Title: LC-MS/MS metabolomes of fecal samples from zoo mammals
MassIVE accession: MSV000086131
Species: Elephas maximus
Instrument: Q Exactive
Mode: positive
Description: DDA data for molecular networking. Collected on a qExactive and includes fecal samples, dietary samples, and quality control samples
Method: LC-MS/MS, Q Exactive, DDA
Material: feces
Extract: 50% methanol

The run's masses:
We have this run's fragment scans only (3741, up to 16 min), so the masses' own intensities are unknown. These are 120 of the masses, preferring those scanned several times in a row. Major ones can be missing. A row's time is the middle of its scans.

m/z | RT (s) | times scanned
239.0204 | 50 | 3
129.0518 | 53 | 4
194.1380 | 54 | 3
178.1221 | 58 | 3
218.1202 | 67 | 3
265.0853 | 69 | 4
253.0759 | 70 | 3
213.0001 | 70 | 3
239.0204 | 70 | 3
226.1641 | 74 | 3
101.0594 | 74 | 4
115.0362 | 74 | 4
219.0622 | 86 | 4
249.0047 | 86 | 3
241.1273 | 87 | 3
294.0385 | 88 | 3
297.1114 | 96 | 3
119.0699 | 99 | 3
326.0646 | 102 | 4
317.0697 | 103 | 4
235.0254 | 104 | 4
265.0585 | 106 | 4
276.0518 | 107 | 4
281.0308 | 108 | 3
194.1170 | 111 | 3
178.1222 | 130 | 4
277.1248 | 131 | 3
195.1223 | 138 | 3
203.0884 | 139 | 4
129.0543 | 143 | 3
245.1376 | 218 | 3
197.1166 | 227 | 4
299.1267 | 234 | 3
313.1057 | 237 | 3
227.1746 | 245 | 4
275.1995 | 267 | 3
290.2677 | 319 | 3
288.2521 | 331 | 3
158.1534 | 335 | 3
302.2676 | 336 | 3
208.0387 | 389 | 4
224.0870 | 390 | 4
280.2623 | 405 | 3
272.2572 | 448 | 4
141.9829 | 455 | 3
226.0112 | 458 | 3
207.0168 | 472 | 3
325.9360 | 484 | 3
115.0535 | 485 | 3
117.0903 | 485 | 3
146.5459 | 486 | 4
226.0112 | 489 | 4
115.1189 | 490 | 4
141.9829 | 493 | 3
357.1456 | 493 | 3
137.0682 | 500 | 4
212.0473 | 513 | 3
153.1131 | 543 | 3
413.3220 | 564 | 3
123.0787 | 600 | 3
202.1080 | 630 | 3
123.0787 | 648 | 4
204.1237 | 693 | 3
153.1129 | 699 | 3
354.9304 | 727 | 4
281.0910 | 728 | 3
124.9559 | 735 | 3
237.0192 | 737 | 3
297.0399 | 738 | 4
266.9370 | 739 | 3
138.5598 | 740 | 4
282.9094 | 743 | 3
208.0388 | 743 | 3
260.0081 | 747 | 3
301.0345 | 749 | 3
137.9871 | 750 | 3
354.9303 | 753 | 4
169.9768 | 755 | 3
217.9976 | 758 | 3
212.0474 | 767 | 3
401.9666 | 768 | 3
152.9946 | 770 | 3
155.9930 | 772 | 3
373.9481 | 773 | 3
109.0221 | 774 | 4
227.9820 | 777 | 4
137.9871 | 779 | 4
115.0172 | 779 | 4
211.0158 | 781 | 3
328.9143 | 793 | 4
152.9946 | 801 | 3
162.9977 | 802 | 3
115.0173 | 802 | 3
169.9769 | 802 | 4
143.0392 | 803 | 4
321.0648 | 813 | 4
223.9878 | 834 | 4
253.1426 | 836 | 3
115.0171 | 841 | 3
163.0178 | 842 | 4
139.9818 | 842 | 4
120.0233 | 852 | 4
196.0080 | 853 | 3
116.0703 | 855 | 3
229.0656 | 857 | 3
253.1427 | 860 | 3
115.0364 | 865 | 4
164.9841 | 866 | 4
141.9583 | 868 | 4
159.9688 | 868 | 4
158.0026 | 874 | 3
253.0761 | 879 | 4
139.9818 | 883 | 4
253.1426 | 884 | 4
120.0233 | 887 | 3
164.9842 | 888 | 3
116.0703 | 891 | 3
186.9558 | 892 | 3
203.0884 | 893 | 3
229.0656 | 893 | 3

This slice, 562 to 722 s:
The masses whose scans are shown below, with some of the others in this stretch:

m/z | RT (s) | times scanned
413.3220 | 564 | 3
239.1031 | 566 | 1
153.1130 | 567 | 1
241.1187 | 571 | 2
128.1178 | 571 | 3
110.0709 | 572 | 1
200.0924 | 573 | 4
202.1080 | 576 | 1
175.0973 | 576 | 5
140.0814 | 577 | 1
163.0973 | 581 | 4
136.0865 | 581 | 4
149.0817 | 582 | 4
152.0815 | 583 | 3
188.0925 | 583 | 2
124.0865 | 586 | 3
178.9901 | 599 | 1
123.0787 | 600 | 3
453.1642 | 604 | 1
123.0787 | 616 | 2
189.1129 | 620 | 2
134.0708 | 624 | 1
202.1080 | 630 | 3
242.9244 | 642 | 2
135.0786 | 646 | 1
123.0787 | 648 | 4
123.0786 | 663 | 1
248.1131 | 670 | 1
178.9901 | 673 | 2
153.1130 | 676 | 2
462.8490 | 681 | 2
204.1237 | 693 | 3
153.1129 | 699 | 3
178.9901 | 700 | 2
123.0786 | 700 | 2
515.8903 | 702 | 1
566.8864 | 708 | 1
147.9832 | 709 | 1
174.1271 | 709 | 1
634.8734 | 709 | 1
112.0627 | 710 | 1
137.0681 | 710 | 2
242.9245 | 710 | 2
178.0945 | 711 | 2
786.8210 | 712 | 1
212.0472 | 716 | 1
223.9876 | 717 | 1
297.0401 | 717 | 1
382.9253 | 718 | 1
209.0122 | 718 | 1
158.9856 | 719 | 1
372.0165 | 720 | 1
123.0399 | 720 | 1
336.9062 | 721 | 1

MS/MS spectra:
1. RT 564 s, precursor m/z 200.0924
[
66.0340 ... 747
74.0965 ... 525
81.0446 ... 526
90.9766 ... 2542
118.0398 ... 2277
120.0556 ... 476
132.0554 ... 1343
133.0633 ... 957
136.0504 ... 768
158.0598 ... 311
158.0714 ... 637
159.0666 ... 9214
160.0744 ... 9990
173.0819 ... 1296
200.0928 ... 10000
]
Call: The ion is C10H10N5+. Estimated probability 0.95.
Assigned peaks:
m/z 200.0928 C10H10N5+ (precursor)
m/z 173.0819 C9H9N4+ (loss of HCN)
m/z 160.0744 C8H8N4+•
m/z 159.0666 C8H7N4+ (loss of C2H3N)
m/z 158.0714 C9H8N3+ (loss of CH2N2)
m/z 132.0554 C7H6N3+ (loss of C3H4N2)
m/z 120.0556 C6H6N3+ (loss of C4H4N2)
m/z 118.0398 C6H4N3+ (loss of C4H6N2)
m/z 81.0446 C4H5N2+
m/z 66.0340 C4H4N+

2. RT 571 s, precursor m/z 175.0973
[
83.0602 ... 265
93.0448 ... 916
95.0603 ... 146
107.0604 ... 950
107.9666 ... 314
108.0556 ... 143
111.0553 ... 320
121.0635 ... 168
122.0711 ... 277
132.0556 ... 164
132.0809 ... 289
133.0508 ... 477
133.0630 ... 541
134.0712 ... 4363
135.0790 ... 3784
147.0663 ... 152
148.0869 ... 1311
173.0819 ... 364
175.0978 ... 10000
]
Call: The ion is C9H11N4+. Estimated probability 0.97.
Assigned peaks:
m/z 175.0978 C9H11N4+ (precursor)
m/z 148.0869 C8H10N3+ (loss of HCN)
m/z 135.0790 C7H9N3+•
m/z 134.0712 C7H8N3+ (loss of C2H3N)
m/z 133.0630 C7H7N3+•
m/z 133.0508 C6H5N4+ (loss of C3H6)
m/z 122.0711 C6H8N3+ (loss of C3H3N)
m/z 107.0604 C6H7N2+ (loss of C3H4N2)
m/z 93.0448 C5H5N2+ (loss of C4H6N2)
m/z 83.0602 C4H7N2+ (loss of C5H4N2)

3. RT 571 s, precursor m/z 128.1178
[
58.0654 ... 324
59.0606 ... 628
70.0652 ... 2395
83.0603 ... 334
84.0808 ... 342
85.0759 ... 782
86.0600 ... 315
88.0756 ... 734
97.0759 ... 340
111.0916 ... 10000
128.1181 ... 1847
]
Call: The ion is C6H14N3+. Estimated probability 1.00.
Structure candidates for C6H13N3 [M+H]+, most likely first:
(2-methyl-1,4,5,6-tetrahydropyrimidin-6-yl)methanamine, CC1=NCCC(CN)N1, p=12%
3-(3-aminopropylamino)propanenitrile, N#CCCNCCCN, p=6%
not listed, p=82%
Assigned peaks:
m/z 128.1181 C6H14N3+ (precursor)
m/z 111.0916 C6H11N2+ (loss of NH3)
m/z 85.0759 C4H9N2+ (loss of C2H5N)
m/z 70.0652 C4H8N+ (loss of C2H6N2)
m/z 59.0606 C2H7N2+ (loss of C4H7N)

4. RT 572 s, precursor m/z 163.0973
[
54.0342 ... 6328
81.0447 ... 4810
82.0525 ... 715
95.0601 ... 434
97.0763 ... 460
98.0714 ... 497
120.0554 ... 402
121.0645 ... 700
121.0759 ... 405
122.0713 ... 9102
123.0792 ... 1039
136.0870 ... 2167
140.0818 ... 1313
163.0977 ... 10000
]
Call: The ion is C8H11N4+. Estimated probability 1.00.
Assigned peaks:
m/z 163.0977 C8H11N4+ (precursor)
m/z 136.0870 C7H10N3+ (loss of HCN)
m/z 123.0792 C6H9N3+•
m/z 122.0713 C6H8N3+ (loss of C2H3N)
m/z 121.0759 C7H9N2+ (loss of CH2N2)
m/z 120.0554 C6H6N3+ (loss of C2H5N)
m/z 98.0714 C4H8N3+ (loss of C4H3N)
m/z 97.0763 C5H9N2+ (loss of C3H2N2)
m/z 95.0601 C5H7N2+ (loss of C3H4N2)
m/z 81.0447 C4H5N2+ (loss of C4H6N2)
m/z 54.0342 C3H4N+

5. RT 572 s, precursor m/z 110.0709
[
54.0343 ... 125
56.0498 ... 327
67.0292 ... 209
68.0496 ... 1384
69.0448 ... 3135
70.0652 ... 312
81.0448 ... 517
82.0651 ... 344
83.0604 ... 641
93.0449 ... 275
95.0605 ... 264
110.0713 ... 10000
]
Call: The ion is C5H8N3+. Estimated probability 1.00.
Assigned peaks:
m/z 110.0713 C5H8N3+ (precursor)
m/z 93.0449 C5H5N2+ (loss of NH3)
m/z 83.0604 C4H7N2+ (loss of HCN)
m/z 81.0448 C4H5N2+ (loss of CH3N)
m/z 70.0652 C4H8N+ (loss of CN2)
m/z 69.0448 C3H5N2+ (loss of C2H3N)
m/z 68.0496 C4H6N+ (loss of CH2N2)
m/z 67.0292 C3H3N2+ (loss of C2H5N)
m/z 56.0498 C3H6N+ (loss of C2H2N2)

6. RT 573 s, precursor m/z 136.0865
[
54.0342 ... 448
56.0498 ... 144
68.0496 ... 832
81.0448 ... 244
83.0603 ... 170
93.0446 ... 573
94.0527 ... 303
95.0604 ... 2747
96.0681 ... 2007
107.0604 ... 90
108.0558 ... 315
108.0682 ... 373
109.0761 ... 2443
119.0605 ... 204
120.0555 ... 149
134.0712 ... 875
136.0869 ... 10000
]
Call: The ion is C7H10N3+. Estimated probability 1.00.
Assigned peaks:
m/z 136.0869 C7H10N3+ (precursor)
m/z 120.0555 C6H6N3+ (loss of CH4)
m/z 119.0605 C7H7N2+ (loss of NH3)
m/z 109.0761 C6H9N2+ (loss of HCN)
m/z 108.0682 C6H8N2+•
m/z 108.0558 C5H6N3+ (loss of C2H4)
m/z 95.0604 C5H7N2+ (loss of C2H3N)
m/z 94.0527 C5H6N2+•
m/z 93.0446 C5H5N2+ (loss of C2H5N)
m/z 83.0603 C4H7N2+ (loss of C3H3N)
m/z 81.0448 C4H5N2+ (loss of C3H5N)
m/z 68.0496 C4H6N+ (loss of C3H4N2)
m/z 56.0498 C3H6N+ (loss of C4H4N2)
m/z 54.0342 C3H4N+ (loss of C4H6N2)

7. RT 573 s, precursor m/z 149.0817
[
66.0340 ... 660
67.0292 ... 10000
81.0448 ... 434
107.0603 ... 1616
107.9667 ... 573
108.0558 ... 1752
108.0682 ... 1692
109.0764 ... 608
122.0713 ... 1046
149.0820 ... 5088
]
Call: The ion is C7H9N4+. Estimated probability 1.00.
Assigned peaks:
m/z 149.0820 C7H9N4+ (precursor)
m/z 122.0713 C6H8N3+ (loss of HCN)
m/z 109.0764 C6H9N2+ (loss of CN2)
m/z 108.0682 C6H8N2+•
m/z 108.0558 C5H6N3+ (loss of C2H3N)
m/z 107.0603 C6H7N2+ (loss of CH2N2)
m/z 81.0448 C4H5N2+ (loss of C3H4N2)
m/z 67.0292 C3H3N2+ (loss of C4H6N2)
m/z 66.0340 C4H4N+ (loss of C3H5N3)

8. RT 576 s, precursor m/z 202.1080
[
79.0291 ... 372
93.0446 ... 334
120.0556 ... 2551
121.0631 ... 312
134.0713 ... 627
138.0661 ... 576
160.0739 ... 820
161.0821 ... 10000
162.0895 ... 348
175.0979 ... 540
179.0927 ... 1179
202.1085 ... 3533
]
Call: The ion is C10H12N5+. Estimated probability 0.99.
Assigned peaks:
m/z 202.1085 C10H12N5+ (precursor)
m/z 175.0979 C9H11N4+ (loss of HCN)
m/z 161.0821 C8H9N4+ (loss of C2H3N)
m/z 134.0713 C7H8N3+ (loss of C3H4N2)
m/z 120.0556 C6H6N3+ (loss of C4H6N2)

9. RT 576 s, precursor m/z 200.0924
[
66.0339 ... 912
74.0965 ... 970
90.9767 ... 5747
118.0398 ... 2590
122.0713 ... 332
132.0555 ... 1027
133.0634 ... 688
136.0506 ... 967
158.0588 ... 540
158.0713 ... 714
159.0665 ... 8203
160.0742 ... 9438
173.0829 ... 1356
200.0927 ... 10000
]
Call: The ion is C10H10N5+. Estimated probability 0.95.
Assigned peaks:
m/z 200.0927 C10H10N5+ (precursor)
m/z 173.0829 C9H9N4+ (loss of HCN)
m/z 160.0742 C8H8N4+•
m/z 159.0665 C8H7N4+ (loss of C2H3N)
m/z 158.0713 C9H8N3+ (loss of CH2N2)
m/z 132.0555 C7H6N3+ (loss of C3H4N2)
m/z 118.0398 C6H4N3+ (loss of C4H6N2)
m/z 66.0339 C4H4N+

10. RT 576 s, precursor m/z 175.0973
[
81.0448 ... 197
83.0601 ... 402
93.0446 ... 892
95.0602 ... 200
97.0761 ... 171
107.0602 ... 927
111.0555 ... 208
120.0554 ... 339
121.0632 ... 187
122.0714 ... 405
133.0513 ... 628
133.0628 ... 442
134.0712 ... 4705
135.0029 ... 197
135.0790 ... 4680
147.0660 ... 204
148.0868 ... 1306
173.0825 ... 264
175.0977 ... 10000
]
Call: The ion is C9H11N4+. Estimated probability 0.97.
Assigned peaks:
m/z 175.0977 C9H11N4+ (precursor)
m/z 148.0868 C8H10N3+ (loss of HCN)
m/z 147.0660 C7H7N4+ (loss of C2H4)
m/z 135.0790 C7H9N3+•
m/z 134.0712 C7H8N3+ (loss of C2H3N)
m/z 133.0513 C6H5N4+ (loss of C3H6)
m/z 122.0714 C6H8N3+ (loss of C3H3N)
m/z 120.0554 C6H6N3+ (loss of C3H5N)
m/z 107.0602 C6H7N2+ (loss of C3H4N2)
m/z 95.0602 C5H7N2+ (loss of C4H4N2)
m/z 93.0446 C5H5N2+ (loss of C4H6N2)
m/z 83.0601 C4H7N2+ (loss of C5H4N2)
m/z 81.0448 C4H5N2+ (loss of C5H6N2)

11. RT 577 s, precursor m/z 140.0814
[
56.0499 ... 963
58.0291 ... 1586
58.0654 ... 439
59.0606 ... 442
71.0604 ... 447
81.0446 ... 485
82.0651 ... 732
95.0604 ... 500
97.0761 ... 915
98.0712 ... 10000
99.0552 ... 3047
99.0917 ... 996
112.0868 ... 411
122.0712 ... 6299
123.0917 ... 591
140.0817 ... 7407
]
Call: The ion is C6H10N3O+. Estimated probability 0.99.
Assigned peaks:
m/z 140.0817 C6H10N3O+ (precursor)
m/z 122.0712 C6H8N3+ (loss of H2O)
m/z 112.0868 C5H10N3+ (loss of CO)
m/z 99.0552 C4H7N2O+ (loss of C2H3N)
m/z 98.0712 C4H8N3+ (loss of C2H2O)
m/z 97.0761 C5H9N2+ (loss of HNCO)
m/z 95.0604 C5H7N2+ (loss of CH3NO)
m/z 82.0651 C5H8N+ (loss of CH2N2O)
m/z 81.0446 C4H5N2+ (loss of C2H5NO)
m/z 71.0604 C3H7N2+ (loss of C3H3NO)
m/z 59.0606 C2H7N2+ (loss of C4H3NO)
m/z 58.0654 C3H8N+ (loss of C3H2N2O)
m/z 58.0291 C2H4NO+ (loss of C4H6N2)
m/z 56.0499 C3H6N+ (loss of C3H4N2O)

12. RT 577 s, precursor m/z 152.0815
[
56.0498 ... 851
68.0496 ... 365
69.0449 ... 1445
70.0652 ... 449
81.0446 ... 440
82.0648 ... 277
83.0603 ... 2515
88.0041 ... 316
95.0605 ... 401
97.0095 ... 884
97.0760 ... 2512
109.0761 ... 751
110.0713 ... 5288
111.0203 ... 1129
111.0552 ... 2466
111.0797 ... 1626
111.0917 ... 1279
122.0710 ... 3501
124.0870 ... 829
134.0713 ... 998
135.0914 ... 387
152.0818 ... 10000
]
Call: The ion is C7H10N3O+. Estimated probability 0.94.
Assigned peaks:
m/z 152.0818 C7H10N3O+ (precursor)
m/z 134.0713 C7H8N3+ (loss of H2O)
m/z 124.0870 C6H10N3+ (loss of CO)
m/z 122.0710 C6H8N3+ (loss of CH2O)
m/z 111.0552 C5H7N2O+ (loss of C2H3N)
m/z 110.0713 C5H8N3+ (loss of C2H2O)
m/z 109.0761 C6H9N2+ (loss of HNCO)
m/z 97.0760 C5H9N2+ (loss of C2HNO)
m/z 95.0605 C5H7N2+ (loss of C2H3NO)
m/z 83.0603 C4H7N2+ (loss of C3H3NO)
m/z 82.0648 C5H8N+ (loss of C2H2N2O)
m/z 81.0446 C4H5N2+ (loss of C3H5NO)
m/z 70.0652 C4H8N+ (loss of C3H2N2O)
m/z 69.0449 C3H5N2+ (loss of C4H5NO)
m/z 68.0496 C4H6N+ (loss of C3H4N2O)
m/z 56.0498 C3H6N+ (loss of C4H4N2O)

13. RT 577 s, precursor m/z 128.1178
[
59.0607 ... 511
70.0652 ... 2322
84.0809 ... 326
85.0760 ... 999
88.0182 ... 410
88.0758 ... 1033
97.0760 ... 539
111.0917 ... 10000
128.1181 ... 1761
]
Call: The ion is C6H14N3+. Estimated probability 1.00.
Structure candidates for C6H13N3 [M+H]+, most likely first:
(2-methyl-1,4,5,6-tetrahydropyrimidin-6-yl)methanamine, CC1=NCCC(CN)N1, p=12%
3-(3-aminopropylamino)propanenitrile, N#CCCNCCCN, p=6%
not listed, p=82%
Assigned peaks:
m/z 128.1181 C6H14N3+ (precursor)
m/z 111.0917 C6H11N2+ (loss of NH3)
m/z 97.0760 C5H9N2+ (loss of CH5N)
m/z 85.0760 C4H9N2+ (loss of C2H5N)
m/z 70.0652 C4H8N+ (loss of C2H6N2)
m/z 59.0607 C2H7N2+ (loss of C4H7N)

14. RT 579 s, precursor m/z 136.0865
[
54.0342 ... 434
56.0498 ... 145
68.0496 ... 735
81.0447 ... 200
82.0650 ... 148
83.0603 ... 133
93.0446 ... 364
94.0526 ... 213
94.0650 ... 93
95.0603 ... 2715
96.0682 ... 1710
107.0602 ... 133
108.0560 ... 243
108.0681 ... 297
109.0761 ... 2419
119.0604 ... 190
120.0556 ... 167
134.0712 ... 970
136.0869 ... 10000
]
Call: The ion is C7H10N3+. Estimated probability 1.00.
Assigned peaks:
m/z 136.0869 C7H10N3+ (precursor)
m/z 120.0556 C6H6N3+ (loss of CH4)
m/z 119.0604 C7H7N2+ (loss of NH3)
m/z 109.0761 C6H9N2+ (loss of HCN)
m/z 108.0681 C6H8N2+•
m/z 108.0560 C5H6N3+ (loss of C2H4)
m/z 107.0602 C6H7N2+ (loss of CH3N)
m/z 95.0603 C5H7N2+ (loss of C2H3N)
m/z 93.0446 C5H5N2+ (loss of C2H5N)
m/z 83.0603 C4H7N2+ (loss of C3H3N)
m/z 82.0650 C5H8N+ (loss of C2H2N2)
m/z 81.0447 C4H5N2+ (loss of C3H5N)
m/z 68.0496 C4H6N+ (loss of C3H4N2)
m/z 56.0498 C3H6N+ (loss of C4H4N2)
m/z 54.0342 C3H4N+ (loss of C4H6N2)

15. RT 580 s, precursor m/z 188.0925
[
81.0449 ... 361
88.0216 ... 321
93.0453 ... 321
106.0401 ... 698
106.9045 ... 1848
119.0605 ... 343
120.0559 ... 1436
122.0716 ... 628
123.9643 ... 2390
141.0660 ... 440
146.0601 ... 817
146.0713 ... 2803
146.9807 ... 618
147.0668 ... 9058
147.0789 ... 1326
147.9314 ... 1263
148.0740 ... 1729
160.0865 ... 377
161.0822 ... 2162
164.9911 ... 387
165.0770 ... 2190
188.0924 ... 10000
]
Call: The ion is C9H10N5+. Estimated probability 0.99.
Assigned peaks:
m/z 188.0924 C9H10N5+ (precursor)
m/z 161.0822 C8H9N4+ (loss of HCN)
m/z 148.0740 C7H8N4+•
m/z 147.0789 C8H9N3+•
m/z 147.0668 C7H7N4+ (loss of C2H3N)
m/z 146.0713 C8H8N3+ (loss of CH2N2)
m/z 122.0716 C6H8N3+ (loss of C3H2N2)
m/z 120.0559 C6H6N3+ (loss of C3H4N2)
m/z 106.0401 C5H4N3+ (loss of C4H6N2)

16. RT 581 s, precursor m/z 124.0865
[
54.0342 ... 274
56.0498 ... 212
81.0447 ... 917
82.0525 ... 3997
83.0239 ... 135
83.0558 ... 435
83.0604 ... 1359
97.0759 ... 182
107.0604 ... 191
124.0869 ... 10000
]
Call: The ion is C6H10N3+. Estimated probability 1.00.
Assigned peaks:
m/z 124.0869 C6H10N3+ (precursor)
m/z 107.0604 C6H7N2+ (loss of NH3)
m/z 97.0759 C5H9N2+ (loss of HCN)
m/z 83.0604 C4H7N2+ (loss of C2H3N)
m/z 81.0447 C4H5N2+ (loss of C2H5N)
m/z 56.0498 C3H6N+ (loss of C3H4N2)
m/z 54.0342 C3H4N+ (loss of C3H6N2)

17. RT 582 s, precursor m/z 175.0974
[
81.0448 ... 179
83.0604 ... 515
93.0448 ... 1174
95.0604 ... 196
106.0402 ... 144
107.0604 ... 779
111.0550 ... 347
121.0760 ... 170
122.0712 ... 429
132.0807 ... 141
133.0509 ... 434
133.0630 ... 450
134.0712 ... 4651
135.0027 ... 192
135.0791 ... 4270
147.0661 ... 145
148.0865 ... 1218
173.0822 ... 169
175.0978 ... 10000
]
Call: The ion is C9H11N4+. Estimated probability 1.00.
Assigned peaks:
m/z 175.0978 C9H11N4+ (precursor)
m/z 148.0865 C8H10N3+ (loss of HCN)
m/z 135.0791 C7H9N3+•
m/z 134.0712 C7H8N3+ (loss of C2H3N)
m/z 133.0509 C6H5N4+ (loss of C3H6)
m/z 122.0712 C6H8N3+ (loss of C3H3N)
m/z 107.0604 C6H7N2+ (loss of C3H4N2)
m/z 95.0604 C5H7N2+ (loss of C4H4N2)
m/z 93.0448 C5H5N2+ (loss of C4H6N2)
m/z 83.0604 C4H7N2+ (loss of C5H4N2)

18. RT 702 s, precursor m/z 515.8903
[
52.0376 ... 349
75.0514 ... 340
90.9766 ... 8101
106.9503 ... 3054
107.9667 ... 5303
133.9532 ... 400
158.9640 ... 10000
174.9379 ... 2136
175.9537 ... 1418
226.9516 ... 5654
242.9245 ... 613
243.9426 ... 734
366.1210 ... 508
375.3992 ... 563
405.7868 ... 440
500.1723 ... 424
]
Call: Reads as inorganic or metal-containing ion. Estimated probability 0.80.

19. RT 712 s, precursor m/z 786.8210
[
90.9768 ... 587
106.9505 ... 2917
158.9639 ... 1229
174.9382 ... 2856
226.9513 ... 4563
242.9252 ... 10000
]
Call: Reads as salt cluster ion (C11H7O18F6Na9K+). Estimated probability 0.91.

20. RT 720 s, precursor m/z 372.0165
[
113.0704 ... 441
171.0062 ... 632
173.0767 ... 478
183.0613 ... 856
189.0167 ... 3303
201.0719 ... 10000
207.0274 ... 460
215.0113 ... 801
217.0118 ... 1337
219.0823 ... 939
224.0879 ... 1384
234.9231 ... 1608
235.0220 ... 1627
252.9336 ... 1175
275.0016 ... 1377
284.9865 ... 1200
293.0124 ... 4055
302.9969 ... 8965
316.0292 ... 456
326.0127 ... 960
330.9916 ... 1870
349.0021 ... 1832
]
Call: Tentative formulas, best first: C9H16N3O7P2S+ 0.11.

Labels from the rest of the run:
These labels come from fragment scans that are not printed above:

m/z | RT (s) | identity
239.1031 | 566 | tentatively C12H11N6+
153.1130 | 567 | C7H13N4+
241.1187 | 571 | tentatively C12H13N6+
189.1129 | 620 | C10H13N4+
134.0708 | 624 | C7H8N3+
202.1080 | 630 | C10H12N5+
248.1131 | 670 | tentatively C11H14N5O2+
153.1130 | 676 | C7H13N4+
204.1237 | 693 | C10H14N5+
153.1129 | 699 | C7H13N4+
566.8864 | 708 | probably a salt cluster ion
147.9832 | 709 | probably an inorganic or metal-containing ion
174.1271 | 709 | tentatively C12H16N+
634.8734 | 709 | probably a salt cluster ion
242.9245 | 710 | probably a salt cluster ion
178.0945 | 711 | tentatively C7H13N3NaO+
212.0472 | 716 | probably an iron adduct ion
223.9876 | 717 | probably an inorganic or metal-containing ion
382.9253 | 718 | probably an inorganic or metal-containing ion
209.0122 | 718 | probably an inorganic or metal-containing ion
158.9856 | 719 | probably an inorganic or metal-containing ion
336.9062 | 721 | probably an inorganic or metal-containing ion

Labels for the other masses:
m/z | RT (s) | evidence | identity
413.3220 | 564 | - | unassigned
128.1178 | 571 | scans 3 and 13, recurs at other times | C6H14N3+ (perhaps background, or a peak's tail)
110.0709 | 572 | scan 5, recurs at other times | C5H8N3+ (perhaps background, or a peak's tail)
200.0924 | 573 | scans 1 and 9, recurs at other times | C10H10N5+ (perhaps background, or a peak's tail)
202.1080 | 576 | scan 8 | C10H12N5+
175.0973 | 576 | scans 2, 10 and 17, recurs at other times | C9H11N4+ (perhaps background, or a peak's tail)
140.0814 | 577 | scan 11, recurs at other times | C6H10N3O+ (perhaps background, or a peak's tail)
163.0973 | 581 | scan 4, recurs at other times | C8H11N4+ (perhaps background, or a peak's tail)
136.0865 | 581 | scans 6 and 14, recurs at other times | C7H10N3+ (perhaps background, or a peak's tail)
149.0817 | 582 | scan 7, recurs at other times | C7H9N4+ (perhaps background, or a peak's tail)
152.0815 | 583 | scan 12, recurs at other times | C7H10N3O+ (perhaps background, or a peak's tail)
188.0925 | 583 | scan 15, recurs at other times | C9H10N5+ (perhaps background, or a peak's tail)
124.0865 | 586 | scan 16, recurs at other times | C6H10N3+ (perhaps background, or a peak's tail)
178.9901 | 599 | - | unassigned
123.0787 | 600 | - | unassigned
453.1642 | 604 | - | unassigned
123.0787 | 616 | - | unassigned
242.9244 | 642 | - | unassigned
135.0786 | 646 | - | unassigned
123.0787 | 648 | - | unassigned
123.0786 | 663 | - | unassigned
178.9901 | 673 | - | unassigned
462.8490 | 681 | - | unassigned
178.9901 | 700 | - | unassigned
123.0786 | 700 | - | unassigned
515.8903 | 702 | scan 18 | probably an inorganic or metal-containing ion
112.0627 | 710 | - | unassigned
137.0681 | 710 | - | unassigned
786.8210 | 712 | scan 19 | probably a salt cluster ion
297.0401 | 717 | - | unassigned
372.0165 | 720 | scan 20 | unassigned
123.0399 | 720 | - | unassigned